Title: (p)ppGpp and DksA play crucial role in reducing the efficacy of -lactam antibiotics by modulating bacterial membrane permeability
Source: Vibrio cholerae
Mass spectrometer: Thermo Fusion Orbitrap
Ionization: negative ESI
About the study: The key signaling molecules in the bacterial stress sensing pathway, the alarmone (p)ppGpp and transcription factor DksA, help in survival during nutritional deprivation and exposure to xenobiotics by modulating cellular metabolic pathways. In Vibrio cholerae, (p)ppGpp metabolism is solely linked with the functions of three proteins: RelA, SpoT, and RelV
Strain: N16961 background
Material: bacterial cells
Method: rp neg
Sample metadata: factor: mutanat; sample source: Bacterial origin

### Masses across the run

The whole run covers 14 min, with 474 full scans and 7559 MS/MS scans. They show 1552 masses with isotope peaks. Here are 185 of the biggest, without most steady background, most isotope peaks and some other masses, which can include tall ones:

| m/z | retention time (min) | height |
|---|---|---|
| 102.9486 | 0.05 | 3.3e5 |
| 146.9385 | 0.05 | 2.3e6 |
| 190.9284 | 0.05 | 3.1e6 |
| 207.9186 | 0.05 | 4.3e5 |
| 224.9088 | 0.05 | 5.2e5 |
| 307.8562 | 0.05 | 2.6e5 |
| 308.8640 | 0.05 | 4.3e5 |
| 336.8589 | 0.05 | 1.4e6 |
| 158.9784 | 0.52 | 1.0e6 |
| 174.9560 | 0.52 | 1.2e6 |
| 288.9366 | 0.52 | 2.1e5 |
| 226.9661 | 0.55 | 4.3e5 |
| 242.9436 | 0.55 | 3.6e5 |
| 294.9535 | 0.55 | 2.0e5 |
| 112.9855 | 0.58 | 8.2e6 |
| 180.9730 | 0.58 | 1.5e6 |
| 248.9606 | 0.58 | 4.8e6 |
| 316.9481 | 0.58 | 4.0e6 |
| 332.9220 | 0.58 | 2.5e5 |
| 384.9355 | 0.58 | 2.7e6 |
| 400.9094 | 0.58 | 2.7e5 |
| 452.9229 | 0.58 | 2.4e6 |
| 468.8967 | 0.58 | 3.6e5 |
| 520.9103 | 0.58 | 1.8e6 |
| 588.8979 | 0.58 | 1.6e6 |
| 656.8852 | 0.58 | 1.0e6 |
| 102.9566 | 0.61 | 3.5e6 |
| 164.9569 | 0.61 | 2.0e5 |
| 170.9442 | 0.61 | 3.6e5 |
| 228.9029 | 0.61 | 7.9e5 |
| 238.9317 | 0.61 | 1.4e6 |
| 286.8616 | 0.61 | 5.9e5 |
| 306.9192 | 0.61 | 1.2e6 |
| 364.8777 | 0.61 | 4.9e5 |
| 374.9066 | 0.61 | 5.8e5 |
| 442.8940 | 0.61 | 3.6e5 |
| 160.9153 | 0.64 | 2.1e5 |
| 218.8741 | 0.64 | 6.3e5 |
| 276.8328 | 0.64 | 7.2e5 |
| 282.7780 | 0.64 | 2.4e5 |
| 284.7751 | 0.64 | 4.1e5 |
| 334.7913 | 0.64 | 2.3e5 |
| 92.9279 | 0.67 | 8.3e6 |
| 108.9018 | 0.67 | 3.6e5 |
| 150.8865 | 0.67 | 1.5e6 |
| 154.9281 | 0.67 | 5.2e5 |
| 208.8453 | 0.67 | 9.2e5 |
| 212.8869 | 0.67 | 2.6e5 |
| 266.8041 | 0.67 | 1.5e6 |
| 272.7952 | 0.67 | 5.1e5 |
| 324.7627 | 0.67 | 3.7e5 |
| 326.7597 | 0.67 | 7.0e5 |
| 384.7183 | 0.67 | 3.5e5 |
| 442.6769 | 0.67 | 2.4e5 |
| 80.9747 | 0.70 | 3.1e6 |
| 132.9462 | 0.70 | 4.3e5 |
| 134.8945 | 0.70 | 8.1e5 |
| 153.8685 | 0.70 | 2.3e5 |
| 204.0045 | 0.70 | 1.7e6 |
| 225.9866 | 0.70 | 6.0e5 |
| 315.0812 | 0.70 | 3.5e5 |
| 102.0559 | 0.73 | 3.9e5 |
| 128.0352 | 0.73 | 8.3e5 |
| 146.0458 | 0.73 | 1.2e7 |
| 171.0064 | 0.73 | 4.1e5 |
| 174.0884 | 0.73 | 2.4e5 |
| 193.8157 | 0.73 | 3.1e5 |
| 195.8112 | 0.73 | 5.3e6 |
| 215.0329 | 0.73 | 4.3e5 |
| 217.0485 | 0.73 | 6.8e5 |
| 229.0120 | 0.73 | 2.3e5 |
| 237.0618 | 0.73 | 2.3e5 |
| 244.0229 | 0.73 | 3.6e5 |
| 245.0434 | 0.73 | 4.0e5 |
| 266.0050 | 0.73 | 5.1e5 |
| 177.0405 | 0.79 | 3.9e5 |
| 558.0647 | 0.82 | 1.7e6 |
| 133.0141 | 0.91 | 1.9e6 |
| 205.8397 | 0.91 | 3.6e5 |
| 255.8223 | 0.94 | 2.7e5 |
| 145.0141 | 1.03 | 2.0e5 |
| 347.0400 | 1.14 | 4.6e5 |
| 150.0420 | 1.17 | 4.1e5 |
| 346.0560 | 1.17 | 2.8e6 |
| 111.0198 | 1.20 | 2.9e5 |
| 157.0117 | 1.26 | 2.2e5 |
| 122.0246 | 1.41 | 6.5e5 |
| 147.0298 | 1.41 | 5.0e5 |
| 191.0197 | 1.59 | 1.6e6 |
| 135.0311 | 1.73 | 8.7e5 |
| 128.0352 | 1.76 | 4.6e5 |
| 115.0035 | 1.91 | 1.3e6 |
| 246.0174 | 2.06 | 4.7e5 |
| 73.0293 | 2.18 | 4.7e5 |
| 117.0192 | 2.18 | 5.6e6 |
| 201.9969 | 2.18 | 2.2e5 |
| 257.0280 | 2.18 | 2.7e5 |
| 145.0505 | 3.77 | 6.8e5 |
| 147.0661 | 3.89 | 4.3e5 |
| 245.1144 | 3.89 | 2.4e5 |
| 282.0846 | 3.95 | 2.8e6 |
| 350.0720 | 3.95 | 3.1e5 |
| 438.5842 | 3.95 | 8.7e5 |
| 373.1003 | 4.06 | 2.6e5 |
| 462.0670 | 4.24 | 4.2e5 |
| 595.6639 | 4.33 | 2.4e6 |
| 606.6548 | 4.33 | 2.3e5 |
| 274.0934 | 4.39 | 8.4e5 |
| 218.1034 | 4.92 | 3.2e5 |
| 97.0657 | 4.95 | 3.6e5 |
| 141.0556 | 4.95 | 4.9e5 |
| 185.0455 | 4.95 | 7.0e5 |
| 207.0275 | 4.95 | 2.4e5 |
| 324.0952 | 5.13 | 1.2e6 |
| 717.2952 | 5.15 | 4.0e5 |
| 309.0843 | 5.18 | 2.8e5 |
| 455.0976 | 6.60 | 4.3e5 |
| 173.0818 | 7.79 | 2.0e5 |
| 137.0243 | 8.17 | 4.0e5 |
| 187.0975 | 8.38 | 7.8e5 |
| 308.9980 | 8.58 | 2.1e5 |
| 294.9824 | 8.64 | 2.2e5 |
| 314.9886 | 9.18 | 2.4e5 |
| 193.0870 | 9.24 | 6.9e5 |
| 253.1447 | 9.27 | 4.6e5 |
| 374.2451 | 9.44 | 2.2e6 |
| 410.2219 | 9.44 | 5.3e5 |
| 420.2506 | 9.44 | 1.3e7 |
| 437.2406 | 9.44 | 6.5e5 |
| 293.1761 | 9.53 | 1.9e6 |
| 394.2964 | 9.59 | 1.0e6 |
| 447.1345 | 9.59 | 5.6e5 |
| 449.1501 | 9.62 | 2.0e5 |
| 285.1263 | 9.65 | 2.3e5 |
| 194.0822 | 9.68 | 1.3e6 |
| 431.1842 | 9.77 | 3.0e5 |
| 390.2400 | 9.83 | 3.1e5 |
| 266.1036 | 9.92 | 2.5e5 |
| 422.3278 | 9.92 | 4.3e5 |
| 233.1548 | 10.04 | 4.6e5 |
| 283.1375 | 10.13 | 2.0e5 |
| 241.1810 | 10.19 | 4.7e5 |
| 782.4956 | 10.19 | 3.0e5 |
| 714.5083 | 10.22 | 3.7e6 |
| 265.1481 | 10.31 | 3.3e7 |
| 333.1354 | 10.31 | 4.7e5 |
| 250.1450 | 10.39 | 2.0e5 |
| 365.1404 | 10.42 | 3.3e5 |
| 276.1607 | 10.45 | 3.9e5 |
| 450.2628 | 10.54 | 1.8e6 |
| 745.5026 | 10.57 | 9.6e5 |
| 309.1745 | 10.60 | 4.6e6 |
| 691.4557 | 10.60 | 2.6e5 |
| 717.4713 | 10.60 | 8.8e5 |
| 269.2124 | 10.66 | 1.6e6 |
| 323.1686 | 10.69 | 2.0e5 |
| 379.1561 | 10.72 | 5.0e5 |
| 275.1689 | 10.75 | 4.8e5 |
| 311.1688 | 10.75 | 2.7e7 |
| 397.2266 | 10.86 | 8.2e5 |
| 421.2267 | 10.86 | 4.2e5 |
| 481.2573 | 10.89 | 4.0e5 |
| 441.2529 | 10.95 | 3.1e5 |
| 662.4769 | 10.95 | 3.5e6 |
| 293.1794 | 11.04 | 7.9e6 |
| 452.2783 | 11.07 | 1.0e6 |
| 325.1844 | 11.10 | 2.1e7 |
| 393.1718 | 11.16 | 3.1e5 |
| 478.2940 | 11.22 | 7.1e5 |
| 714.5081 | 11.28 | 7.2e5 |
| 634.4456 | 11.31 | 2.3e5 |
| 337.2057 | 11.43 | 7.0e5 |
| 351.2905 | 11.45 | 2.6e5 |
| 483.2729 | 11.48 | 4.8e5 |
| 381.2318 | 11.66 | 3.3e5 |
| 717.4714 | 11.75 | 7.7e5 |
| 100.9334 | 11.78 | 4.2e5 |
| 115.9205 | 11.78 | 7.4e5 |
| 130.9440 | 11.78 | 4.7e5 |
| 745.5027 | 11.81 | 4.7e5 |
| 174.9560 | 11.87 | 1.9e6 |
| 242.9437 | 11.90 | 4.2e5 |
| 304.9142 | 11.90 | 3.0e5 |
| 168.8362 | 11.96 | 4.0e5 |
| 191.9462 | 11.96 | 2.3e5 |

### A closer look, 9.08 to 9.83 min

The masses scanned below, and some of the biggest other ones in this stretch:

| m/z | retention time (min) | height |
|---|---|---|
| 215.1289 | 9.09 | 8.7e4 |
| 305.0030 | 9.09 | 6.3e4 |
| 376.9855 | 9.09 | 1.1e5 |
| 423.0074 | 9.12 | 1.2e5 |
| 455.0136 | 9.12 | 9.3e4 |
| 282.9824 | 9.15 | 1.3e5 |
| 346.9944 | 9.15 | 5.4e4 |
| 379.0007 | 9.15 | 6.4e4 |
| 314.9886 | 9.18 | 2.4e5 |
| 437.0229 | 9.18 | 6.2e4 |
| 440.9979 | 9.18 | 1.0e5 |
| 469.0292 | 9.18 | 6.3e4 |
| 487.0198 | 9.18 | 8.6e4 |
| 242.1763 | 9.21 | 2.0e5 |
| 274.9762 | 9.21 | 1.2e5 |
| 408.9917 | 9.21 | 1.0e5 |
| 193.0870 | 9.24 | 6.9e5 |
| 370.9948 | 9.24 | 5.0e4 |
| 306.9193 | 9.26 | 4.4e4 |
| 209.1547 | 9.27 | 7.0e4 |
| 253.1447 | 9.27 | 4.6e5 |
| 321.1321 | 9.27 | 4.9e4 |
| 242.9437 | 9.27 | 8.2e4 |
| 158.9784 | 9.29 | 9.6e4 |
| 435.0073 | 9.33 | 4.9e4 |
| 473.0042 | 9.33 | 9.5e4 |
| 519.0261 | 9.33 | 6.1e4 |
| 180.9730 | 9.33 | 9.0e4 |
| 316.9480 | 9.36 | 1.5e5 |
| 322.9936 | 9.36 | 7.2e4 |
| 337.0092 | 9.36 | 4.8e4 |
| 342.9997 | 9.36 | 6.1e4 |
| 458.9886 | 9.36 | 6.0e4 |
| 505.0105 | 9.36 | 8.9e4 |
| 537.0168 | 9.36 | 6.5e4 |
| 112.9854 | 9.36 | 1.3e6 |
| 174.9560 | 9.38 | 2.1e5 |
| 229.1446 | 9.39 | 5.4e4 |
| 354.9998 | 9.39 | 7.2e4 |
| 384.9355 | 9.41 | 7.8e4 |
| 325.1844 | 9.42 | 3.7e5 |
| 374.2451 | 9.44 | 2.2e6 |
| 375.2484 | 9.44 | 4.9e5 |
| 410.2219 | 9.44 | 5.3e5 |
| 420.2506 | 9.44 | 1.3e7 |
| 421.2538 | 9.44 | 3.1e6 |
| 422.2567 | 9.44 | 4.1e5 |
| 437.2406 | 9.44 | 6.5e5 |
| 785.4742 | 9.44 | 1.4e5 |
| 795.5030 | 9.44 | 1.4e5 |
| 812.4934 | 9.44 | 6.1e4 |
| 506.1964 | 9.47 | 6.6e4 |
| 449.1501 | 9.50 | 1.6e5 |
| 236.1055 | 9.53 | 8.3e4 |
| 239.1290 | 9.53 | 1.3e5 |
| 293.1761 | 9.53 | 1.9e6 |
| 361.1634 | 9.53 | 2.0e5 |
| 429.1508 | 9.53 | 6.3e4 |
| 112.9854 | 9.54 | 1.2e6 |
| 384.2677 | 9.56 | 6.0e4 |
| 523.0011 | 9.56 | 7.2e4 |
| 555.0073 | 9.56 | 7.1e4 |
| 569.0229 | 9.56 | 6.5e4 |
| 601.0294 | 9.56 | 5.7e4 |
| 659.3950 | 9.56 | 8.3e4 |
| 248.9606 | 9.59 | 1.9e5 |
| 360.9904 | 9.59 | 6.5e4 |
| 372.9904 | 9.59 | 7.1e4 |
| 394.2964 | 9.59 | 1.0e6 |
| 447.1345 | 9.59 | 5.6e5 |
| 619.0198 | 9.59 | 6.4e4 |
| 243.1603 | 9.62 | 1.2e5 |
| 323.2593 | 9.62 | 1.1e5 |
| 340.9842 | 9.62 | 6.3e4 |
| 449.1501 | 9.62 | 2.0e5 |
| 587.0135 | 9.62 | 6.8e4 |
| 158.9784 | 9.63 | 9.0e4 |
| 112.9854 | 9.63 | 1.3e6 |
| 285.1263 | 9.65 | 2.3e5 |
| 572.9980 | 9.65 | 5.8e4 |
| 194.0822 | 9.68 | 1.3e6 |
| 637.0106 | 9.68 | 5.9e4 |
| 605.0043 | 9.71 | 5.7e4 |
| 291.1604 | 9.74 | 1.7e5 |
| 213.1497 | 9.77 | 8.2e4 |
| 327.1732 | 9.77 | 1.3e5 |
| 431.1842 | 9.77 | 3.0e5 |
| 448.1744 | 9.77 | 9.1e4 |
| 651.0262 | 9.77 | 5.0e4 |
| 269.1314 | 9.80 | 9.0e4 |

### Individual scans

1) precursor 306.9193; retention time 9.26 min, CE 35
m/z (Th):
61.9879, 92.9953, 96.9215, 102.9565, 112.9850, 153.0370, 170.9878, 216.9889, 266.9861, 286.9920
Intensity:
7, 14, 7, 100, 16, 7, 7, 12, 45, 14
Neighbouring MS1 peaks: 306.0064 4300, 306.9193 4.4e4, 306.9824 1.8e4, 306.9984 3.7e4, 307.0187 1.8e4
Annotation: Likely inorganic or metal-containing ion. This scan alone may not settle the call. The spectrum may be mixed.

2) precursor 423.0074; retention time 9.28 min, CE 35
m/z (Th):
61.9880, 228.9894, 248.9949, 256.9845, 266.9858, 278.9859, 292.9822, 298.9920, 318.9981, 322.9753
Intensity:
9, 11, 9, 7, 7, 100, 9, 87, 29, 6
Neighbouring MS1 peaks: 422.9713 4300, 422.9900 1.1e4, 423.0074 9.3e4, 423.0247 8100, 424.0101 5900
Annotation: Ranked ion formulas (unconfirmed): C15H11N4O7S2- 0.23. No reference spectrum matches.

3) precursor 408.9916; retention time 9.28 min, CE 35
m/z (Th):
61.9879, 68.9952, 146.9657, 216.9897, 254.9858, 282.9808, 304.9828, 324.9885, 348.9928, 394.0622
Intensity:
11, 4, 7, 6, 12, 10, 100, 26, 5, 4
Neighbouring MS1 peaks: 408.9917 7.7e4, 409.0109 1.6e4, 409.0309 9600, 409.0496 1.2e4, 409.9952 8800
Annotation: Likely inorganic or metal-containing ion.

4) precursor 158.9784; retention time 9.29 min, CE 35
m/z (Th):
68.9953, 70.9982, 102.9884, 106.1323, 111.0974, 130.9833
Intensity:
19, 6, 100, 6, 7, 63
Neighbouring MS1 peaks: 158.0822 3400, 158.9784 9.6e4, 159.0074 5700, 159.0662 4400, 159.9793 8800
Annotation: Probably not a sample metabolite as such: magnesium adduct ion, MgC3H3O6-. This scan alone may not settle the call.

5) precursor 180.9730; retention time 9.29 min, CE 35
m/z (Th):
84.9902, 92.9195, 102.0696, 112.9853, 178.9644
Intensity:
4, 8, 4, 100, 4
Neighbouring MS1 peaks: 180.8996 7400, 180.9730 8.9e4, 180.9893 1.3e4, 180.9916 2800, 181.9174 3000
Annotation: [M-H+HCOONa]- of C2HF3O2, probably Trifluoroacetic acid, O=C(O)C(F)(F)F. This ion alone may not settle the call.
Peak assignments: 84.9902 CF3O-; 112.9853 C2F3O2-

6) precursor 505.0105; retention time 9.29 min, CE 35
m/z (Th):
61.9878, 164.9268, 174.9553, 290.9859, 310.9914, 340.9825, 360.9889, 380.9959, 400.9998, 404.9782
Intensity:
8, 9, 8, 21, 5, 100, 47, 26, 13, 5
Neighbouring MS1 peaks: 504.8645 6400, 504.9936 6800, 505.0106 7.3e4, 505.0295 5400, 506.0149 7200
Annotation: Likely inorganic or metal-containing ion.

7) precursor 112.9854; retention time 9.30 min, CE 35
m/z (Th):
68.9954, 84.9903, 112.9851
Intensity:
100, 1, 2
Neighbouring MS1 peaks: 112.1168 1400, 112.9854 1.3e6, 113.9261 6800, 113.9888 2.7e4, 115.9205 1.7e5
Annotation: [M-H]- of C2HF3O2, probably Trifluoroacetic acid, O=C(O)C(F)(F)F. Likely class: Carboxylic acids and derivatives.
Possible structures for C2HF3O2 [M-H]- (probability): Trifluoroacetic acid, O=C(O)C(F)(F)F: 0.81; not listed: 0.19
Peak assignments: 68.9954 CF3-; 112.9851 C2F3O2- precursor

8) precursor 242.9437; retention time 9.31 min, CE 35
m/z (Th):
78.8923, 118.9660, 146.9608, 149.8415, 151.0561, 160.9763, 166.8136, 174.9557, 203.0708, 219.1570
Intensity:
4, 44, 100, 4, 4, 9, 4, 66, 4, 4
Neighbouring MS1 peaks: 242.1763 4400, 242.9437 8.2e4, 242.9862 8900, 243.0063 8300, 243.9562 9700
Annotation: Likely inorganic or metal-containing ion. This scan alone may not settle the call.

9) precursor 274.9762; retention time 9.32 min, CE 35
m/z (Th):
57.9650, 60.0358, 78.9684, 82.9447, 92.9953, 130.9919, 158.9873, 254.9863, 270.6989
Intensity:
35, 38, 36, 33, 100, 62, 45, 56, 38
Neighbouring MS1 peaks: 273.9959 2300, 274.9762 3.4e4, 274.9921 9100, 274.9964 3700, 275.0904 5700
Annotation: Likely inorganic or metal-containing ion.

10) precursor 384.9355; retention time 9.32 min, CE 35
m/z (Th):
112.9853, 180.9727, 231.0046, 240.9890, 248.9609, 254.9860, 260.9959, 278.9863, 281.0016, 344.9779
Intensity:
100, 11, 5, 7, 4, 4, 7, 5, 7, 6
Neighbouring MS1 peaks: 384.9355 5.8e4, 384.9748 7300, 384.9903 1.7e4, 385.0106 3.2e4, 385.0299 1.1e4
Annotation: Probably not a sample metabolite as such: salt cluster ion, C6O6F9Na2-. The spectrum may be mixed.

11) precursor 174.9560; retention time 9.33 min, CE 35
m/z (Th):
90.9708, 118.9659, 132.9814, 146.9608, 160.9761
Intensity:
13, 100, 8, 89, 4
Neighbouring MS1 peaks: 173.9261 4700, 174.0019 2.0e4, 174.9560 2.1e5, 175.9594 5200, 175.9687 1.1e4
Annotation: Probably not a sample metabolite as such: calcium adduct ion, CaC3H3O6-.

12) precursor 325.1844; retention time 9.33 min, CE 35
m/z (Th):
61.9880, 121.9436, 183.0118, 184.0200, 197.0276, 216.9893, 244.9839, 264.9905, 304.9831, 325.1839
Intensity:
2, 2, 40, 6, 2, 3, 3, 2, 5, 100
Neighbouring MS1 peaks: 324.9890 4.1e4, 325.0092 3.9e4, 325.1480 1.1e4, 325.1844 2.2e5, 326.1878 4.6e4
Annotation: [M-H]- of C18H30O3S; a weak lead is 4-dodecan-6-ylbenzenesulfonic acid, CCCCCCC(CCCCC)c1ccc(S(=O)(=O)O)cc1 or something close to it. Likely class: Benzene and substituted derivatives. This scan alone may not settle the call.
Peak assignments: 183.0118 C8H7O3S-; 184.0200 C8H8O3S-•; 325.1839 C18H29O3S- precursor

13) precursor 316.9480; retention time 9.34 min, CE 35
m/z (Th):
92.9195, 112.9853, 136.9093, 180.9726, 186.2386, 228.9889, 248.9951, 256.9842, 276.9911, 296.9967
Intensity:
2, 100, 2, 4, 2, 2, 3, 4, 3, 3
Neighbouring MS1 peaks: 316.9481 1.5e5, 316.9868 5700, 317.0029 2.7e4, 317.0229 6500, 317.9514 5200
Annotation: Likely inorganic or metal-containing ion.

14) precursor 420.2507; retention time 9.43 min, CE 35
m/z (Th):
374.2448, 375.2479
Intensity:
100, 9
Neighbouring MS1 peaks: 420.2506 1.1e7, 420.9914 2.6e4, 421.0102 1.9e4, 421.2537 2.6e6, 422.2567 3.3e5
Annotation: Ion formula C22H34N3O5-; adduct and structure open.
Peak assignments: 374.2448 C21H32N3O3-

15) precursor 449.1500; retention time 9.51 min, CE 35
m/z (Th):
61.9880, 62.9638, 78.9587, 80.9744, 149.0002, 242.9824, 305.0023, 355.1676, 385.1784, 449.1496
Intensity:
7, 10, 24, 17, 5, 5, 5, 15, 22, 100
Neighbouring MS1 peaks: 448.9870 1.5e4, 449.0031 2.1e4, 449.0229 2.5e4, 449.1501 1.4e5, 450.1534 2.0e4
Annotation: Tentative composition C19H31O8P2-.
Peak assignments: 78.9587 O3P-; 80.9744 H2O3P-; 149.0002 C4H6O4P-; 242.9824 C5H9O7P2-; 355.1676 C18H28O5P-; 449.1496 C19H31O8P2- precursor

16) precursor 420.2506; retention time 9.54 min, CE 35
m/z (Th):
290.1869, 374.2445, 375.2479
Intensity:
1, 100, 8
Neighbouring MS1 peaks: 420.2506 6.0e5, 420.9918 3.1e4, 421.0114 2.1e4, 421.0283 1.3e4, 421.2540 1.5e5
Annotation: Tentative composition C22H34N3O5-. Likely class: Benzene and substituted derivatives.
Peak assignments: 374.2445 C21H32N3O3-

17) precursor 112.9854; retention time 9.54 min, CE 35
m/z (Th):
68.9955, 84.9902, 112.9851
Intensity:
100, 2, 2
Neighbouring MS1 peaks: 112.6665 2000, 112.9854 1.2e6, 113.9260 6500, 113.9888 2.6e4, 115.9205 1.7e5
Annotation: [M-H]- of C2HF3O2, probably Trifluoroacetic acid, O=C(O)C(F)(F)F. Likely class: Carboxylic acids and derivatives.
Possible structures for C2HF3O2 [M-H]- (probability): Trifluoroacetic acid, O=C(O)C(F)(F)F: 0.81; not listed: 0.19
Peak assignments: 68.9955 CF3-; 112.9851 C2F3O2- precursor

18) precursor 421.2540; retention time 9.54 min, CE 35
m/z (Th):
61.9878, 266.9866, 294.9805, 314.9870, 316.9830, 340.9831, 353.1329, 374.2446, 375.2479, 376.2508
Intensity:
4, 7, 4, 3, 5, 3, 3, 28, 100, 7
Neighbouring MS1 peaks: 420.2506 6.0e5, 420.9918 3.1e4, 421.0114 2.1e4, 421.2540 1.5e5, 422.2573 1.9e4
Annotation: Tentative composition C22H34N3O5-. What was isolated is the M+1 isotope of that ion.

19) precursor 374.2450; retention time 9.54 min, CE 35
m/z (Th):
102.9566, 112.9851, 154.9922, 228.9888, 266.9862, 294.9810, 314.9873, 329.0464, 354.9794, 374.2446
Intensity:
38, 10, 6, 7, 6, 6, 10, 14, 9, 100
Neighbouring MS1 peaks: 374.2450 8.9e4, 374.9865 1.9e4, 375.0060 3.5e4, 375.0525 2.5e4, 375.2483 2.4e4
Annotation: Appears at about the same time as scan 14, and the two masses fit one molecule, C21H33N3O3, as [M+HCOO]- there and [M-H]- here. That would make the ion C21H32N3O3-.

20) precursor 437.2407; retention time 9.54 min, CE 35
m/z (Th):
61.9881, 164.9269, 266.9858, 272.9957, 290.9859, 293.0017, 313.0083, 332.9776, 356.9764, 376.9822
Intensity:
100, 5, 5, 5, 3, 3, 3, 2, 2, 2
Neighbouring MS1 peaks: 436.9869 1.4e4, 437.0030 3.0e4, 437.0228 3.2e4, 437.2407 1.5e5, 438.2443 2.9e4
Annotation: Appears at about the same time as scan 14, and the two masses fit one molecule, C21H33N3O3, as [M+HCOO]- there and [M+NO3]- here. From this scan alone: Ranked ion formulas (unconfirmed): C21H33N4O6- 0.12. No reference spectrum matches.

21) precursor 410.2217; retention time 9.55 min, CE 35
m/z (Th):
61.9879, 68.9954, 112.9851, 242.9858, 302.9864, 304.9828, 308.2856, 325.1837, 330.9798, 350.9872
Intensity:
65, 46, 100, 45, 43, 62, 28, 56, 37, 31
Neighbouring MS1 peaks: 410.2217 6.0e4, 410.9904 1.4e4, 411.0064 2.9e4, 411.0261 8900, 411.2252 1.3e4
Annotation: Appears at about the same time as scan 14, and the two masses fit one molecule, C21H33N3O3, as [M+HCOO]- there and [M+Cl]- here. So this ion is probably C21H33ClN3O3-.

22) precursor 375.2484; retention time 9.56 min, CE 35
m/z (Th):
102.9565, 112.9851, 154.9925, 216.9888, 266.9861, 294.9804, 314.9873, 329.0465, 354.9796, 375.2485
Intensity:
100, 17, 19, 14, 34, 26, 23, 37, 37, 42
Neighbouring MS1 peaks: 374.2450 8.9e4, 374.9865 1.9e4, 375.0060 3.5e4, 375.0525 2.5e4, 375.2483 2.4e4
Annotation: Tentative composition C21H32N3O3-. What was isolated is the M+1 isotope of that ion. The spectrum may be mixed.

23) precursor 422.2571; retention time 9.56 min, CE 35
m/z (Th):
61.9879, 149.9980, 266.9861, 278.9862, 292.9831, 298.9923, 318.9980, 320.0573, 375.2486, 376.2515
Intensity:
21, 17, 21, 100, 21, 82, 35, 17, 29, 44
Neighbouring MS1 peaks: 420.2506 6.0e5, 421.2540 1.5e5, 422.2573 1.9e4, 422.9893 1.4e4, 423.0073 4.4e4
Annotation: Tentative composition C22H34N3O5-. What was isolated is the M+2 isotope of that ion. The spectrum may be mixed.

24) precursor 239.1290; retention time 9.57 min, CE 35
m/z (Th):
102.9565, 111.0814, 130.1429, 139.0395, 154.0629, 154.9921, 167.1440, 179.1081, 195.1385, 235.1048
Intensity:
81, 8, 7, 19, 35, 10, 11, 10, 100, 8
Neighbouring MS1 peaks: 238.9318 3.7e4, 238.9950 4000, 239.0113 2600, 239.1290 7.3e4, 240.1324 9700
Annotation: Ion formula C13H19O4-; adduct and structure open.
Peak assignments: 111.0814 C7H11O-; 139.0395 C7H7O3-; 154.0629 C8H10O3-•; 167.1440 C11H19O-; 179.1081 C11H15O2-; 195.1385 C12H19O2-

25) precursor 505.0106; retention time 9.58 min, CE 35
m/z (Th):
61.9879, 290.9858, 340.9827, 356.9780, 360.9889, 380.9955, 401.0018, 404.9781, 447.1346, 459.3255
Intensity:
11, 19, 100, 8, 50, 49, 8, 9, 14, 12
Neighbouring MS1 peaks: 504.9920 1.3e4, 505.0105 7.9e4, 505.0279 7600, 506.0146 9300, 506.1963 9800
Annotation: Likely inorganic or metal-containing ion.

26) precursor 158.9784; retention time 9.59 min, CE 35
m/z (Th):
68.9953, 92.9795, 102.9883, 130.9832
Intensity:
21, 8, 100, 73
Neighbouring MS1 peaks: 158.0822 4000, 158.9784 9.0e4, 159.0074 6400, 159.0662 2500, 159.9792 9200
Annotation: Probably not a sample metabolite as such: magnesium adduct ion, MgC3H3O6-. This scan alone may not settle the call.

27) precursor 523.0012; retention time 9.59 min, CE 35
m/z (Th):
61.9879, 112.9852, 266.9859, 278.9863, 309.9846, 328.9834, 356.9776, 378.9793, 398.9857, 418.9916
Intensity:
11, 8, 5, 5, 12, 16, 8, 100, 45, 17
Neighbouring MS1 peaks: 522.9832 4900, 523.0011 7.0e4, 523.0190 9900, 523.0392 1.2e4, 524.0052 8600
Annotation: Likely inorganic or metal-containing ion.

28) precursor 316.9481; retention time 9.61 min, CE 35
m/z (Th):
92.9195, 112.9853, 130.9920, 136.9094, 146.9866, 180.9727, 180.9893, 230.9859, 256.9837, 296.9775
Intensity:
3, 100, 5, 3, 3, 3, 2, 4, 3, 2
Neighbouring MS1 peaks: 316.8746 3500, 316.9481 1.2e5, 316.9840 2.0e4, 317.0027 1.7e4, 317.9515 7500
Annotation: Likely inorganic or metal-containing ion.

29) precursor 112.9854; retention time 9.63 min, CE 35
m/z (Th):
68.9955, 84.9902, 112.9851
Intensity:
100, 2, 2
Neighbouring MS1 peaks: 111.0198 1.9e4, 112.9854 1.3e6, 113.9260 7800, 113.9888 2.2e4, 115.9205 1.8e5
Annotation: [M-H]- of C2HF3O2, probably Trifluoroacetic acid, O=C(O)C(F)(F)F. Likely class: Carboxylic acids and derivatives.
Possible structures for C2HF3O2 [M-H]- (probability): Trifluoroacetic acid, O=C(O)C(F)(F)F: 0.81; not listed: 0.19
Peak assignments: 68.9955 CF3-; 112.9851 C2F3O2- precursor

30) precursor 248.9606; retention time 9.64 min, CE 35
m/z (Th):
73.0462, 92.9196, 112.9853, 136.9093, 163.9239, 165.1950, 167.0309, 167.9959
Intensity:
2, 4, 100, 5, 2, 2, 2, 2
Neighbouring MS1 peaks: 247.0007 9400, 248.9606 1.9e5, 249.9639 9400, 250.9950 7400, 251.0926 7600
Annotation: Likely inorganic or metal-containing ion. This scan alone may not settle the call.

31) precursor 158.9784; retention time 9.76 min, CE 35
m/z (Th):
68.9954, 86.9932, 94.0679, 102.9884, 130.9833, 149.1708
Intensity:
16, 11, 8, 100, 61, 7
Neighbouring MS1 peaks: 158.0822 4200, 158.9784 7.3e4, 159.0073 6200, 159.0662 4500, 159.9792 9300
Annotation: Probably not a sample metabolite as such: magnesium adduct ion, MgC3H3O6-.

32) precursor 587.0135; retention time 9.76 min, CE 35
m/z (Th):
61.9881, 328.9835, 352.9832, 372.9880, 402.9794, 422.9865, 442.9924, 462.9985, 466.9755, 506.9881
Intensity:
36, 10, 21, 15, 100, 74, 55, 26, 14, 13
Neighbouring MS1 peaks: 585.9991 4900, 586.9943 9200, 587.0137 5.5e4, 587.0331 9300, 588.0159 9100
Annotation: Likely inorganic or metal-containing ion.

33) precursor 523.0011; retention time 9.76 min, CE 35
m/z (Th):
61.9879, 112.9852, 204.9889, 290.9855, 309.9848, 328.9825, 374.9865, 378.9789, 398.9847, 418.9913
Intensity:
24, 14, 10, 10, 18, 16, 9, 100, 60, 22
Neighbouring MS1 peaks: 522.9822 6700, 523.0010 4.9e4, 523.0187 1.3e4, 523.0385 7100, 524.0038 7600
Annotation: Likely inorganic or metal-containing ion.

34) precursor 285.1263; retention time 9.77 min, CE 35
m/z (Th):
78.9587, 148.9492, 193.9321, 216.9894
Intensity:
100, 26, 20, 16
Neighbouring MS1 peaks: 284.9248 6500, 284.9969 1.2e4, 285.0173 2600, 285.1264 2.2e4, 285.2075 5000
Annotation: C14H22O4P-; most likely C14H23O4P as [M-H]-. No structure assigned. Likely class: Organic phosphoric acids and derivatives. This scan alone may not settle the call. The spectrum may be mixed.
Possible structures for C14H23O4P [M-H]- (probability): (4-octylphenyl) dihydrogen phosphate, CCCCCCCCc1ccc(OP(=O)(O)O)cc1: 0.10; (2,4-ditert-butylphenyl) dihydrogen phosphate, CC(C)(C)c1ccc(OP(=O)(O)O)c(C(C)(C)C)c1: 0.05; not listed: 0.85
Peak assignments: 78.9587 O3P-

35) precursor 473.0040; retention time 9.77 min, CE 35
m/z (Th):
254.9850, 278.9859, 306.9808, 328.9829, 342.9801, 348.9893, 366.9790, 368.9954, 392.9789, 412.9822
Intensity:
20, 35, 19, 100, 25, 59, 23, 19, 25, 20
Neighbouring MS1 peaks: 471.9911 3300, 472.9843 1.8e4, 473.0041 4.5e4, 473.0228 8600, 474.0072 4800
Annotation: Likely inorganic or metal-containing ion.

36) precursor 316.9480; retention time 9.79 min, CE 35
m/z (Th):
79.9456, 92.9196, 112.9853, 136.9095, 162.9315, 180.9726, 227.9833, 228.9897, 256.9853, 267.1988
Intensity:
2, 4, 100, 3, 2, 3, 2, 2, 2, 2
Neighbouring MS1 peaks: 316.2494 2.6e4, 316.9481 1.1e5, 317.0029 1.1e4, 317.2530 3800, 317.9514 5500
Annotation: Likely inorganic or metal-containing ion.

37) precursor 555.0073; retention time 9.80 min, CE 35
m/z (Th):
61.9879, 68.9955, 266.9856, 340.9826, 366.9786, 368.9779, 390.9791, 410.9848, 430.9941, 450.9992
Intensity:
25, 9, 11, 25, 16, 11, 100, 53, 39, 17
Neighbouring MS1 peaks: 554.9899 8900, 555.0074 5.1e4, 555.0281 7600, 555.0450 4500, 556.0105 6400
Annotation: Likely inorganic or metal-containing ion.

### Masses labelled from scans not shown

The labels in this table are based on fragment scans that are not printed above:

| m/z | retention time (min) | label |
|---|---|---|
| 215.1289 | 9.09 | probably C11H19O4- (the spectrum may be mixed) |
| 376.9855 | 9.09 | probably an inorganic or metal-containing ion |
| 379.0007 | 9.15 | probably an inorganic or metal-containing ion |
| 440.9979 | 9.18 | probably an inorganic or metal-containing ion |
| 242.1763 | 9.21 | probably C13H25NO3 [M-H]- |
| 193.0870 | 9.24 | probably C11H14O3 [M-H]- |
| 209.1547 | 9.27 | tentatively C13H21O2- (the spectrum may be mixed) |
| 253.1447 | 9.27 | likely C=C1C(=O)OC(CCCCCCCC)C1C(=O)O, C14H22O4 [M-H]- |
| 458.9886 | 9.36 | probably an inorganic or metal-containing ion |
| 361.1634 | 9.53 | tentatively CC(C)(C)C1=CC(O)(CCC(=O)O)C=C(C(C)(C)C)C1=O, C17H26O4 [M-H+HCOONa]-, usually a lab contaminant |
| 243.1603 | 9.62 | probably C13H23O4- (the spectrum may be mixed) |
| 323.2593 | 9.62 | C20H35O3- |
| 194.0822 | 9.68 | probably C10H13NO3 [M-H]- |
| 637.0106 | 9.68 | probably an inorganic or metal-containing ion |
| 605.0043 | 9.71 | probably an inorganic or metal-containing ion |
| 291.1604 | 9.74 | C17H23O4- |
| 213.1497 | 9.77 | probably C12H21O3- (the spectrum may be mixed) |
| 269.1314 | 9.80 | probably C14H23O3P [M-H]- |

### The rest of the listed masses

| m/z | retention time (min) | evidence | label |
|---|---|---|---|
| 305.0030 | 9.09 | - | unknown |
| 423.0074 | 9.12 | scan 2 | unknown |
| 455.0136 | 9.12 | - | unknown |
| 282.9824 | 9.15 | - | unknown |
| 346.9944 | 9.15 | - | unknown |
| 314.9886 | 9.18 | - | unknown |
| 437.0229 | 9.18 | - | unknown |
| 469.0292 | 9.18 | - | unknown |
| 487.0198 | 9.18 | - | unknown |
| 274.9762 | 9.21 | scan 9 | probably an inorganic or metal-containing ion |
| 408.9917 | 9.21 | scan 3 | probably an inorganic or metal-containing ion |
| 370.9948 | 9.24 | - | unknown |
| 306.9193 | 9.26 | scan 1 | probably an inorganic or metal-containing ion |
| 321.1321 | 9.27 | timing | probably [M-H+HCOONa]- of the molecule that gives 253.1447 (likely C=C1C(=O)OC(CCCCCCCC)C1C(=O)O) |
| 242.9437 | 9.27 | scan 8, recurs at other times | probably an inorganic or metal-containing ion (perhaps background, or a peak's tail) |
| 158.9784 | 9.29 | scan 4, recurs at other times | probably a magnesium adduct ion (perhaps background, or a peak's tail) |
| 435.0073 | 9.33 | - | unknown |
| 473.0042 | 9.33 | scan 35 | probably an inorganic or metal-containing ion |
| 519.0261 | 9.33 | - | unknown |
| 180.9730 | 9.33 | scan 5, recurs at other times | likely Trifluoroacetic acid, C2HF3O2 [M-H+HCOONa]-, usually a lab contaminant (perhaps background, or a peak's tail) |
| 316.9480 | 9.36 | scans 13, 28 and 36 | probably an inorganic or metal-containing ion |
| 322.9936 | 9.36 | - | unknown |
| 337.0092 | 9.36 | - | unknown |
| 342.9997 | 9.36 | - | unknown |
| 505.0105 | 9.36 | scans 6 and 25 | probably an inorganic or metal-containing ion |
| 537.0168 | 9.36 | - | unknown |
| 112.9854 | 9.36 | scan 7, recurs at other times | likely Trifluoroacetic acid, C2HF3O2 [M-H]-, usually a lab contaminant (perhaps background, or a peak's tail) |
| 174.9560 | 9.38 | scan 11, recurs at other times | probably a calcium adduct ion (perhaps background, or a peak's tail) |
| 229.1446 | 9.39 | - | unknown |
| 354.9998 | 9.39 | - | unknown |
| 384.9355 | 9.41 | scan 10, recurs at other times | probably a salt cluster ion (perhaps background, or a peak's tail) |
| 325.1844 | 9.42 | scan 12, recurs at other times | tentatively 4-dodecan-6-ylbenzenesulfonic acid or an isomer, C18H30O3S [M-H]-, usually a lab contaminant (perhaps background, or a peak's tail) |
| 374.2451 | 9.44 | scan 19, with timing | probably [M-H]- of the molecule that gives 420.2506 (C21H33N3O3) |
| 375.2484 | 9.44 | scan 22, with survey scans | probably an isotope peak of 374.2451 |
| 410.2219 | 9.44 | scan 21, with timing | probably [M+Cl]- of the molecule that gives 420.2506 (C21H33N3O3) |
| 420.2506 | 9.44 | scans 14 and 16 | C22H34N3O5-, which with 374.2451, 410.2219 and 437.2406 fits [M+HCOO]- of C21H33N3O3 |
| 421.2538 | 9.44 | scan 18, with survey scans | probably an isotope peak of 420.2506 |
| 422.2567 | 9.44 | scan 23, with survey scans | probably an isotope peak of 420.2506 |
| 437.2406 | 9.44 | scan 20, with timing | probably [M+NO3]- of the molecule that gives 420.2506 (C21H33N3O3) |
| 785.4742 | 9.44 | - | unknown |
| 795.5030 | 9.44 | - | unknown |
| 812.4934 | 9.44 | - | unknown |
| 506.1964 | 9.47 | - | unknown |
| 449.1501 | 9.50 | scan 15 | tentatively C19H31O8P2- |
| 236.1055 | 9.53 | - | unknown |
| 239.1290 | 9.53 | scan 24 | C13H19O4- |
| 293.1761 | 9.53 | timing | probably [M-H]- of the molecule that gives 361.1634 (tentatively CC(C)(C)C1=CC(O)(CCC(=O)O)C=C(C(C)(C)C)C1=O), usually a lab contaminant |
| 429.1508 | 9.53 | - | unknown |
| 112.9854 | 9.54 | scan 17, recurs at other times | likely Trifluoroacetic acid, C2HF3O2 [M-H]-, usually a lab contaminant (perhaps background, or a peak's tail) |
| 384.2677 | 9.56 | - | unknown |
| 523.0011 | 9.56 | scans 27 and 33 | probably an inorganic or metal-containing ion |
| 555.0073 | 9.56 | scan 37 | probably an inorganic or metal-containing ion |
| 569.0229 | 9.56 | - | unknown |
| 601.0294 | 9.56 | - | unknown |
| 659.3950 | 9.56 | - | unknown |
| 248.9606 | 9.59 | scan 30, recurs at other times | probably an inorganic or metal-containing ion (perhaps background, or a peak's tail) |
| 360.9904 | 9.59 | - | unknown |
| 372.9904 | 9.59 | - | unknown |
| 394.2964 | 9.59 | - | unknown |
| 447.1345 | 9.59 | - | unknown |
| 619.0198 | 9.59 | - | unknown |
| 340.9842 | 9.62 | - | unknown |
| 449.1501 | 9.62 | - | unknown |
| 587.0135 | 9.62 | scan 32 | probably an inorganic or metal-containing ion |
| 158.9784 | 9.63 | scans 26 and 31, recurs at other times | probably a magnesium adduct ion (perhaps background, or a peak's tail) |
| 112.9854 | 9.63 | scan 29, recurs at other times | likely Trifluoroacetic acid, C2HF3O2 [M-H]-, usually a lab contaminant (perhaps background, or a peak's tail) |
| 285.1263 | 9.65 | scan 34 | probably C14H23O4P [M-H]- (the spectrum may be mixed) |
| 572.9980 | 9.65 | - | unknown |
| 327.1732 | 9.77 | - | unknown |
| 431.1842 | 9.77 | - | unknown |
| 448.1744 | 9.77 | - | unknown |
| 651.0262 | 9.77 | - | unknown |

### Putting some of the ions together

- At 9.27 min, 2 masses probably come from one molecule, likely C=C1C(=O)OC(CCCCCCCC)C1C(=O)O (C14H22O4): 253.1447 [M-H]- and 321.1321 [M-H+HCOONa]-.
- At 9.44 min, 4 masses probably come from one molecule, C21H33N3O3: 420.2506 [M+HCOO]-, 374.2451 [M-H]-, 410.2219 [M+Cl]- and 437.2406 [M+NO3]-.
- At 9.53 min, 2 masses probably come from one molecule, tentatively CC(C)(C)C1=CC(O)(CCC(=O)O)C=C(C(C)(C)C)C1=O (C17H26O4), usually a lab contaminant: 361.1634 [M-H+HCOONa]- and 293.1761 [M-H]-.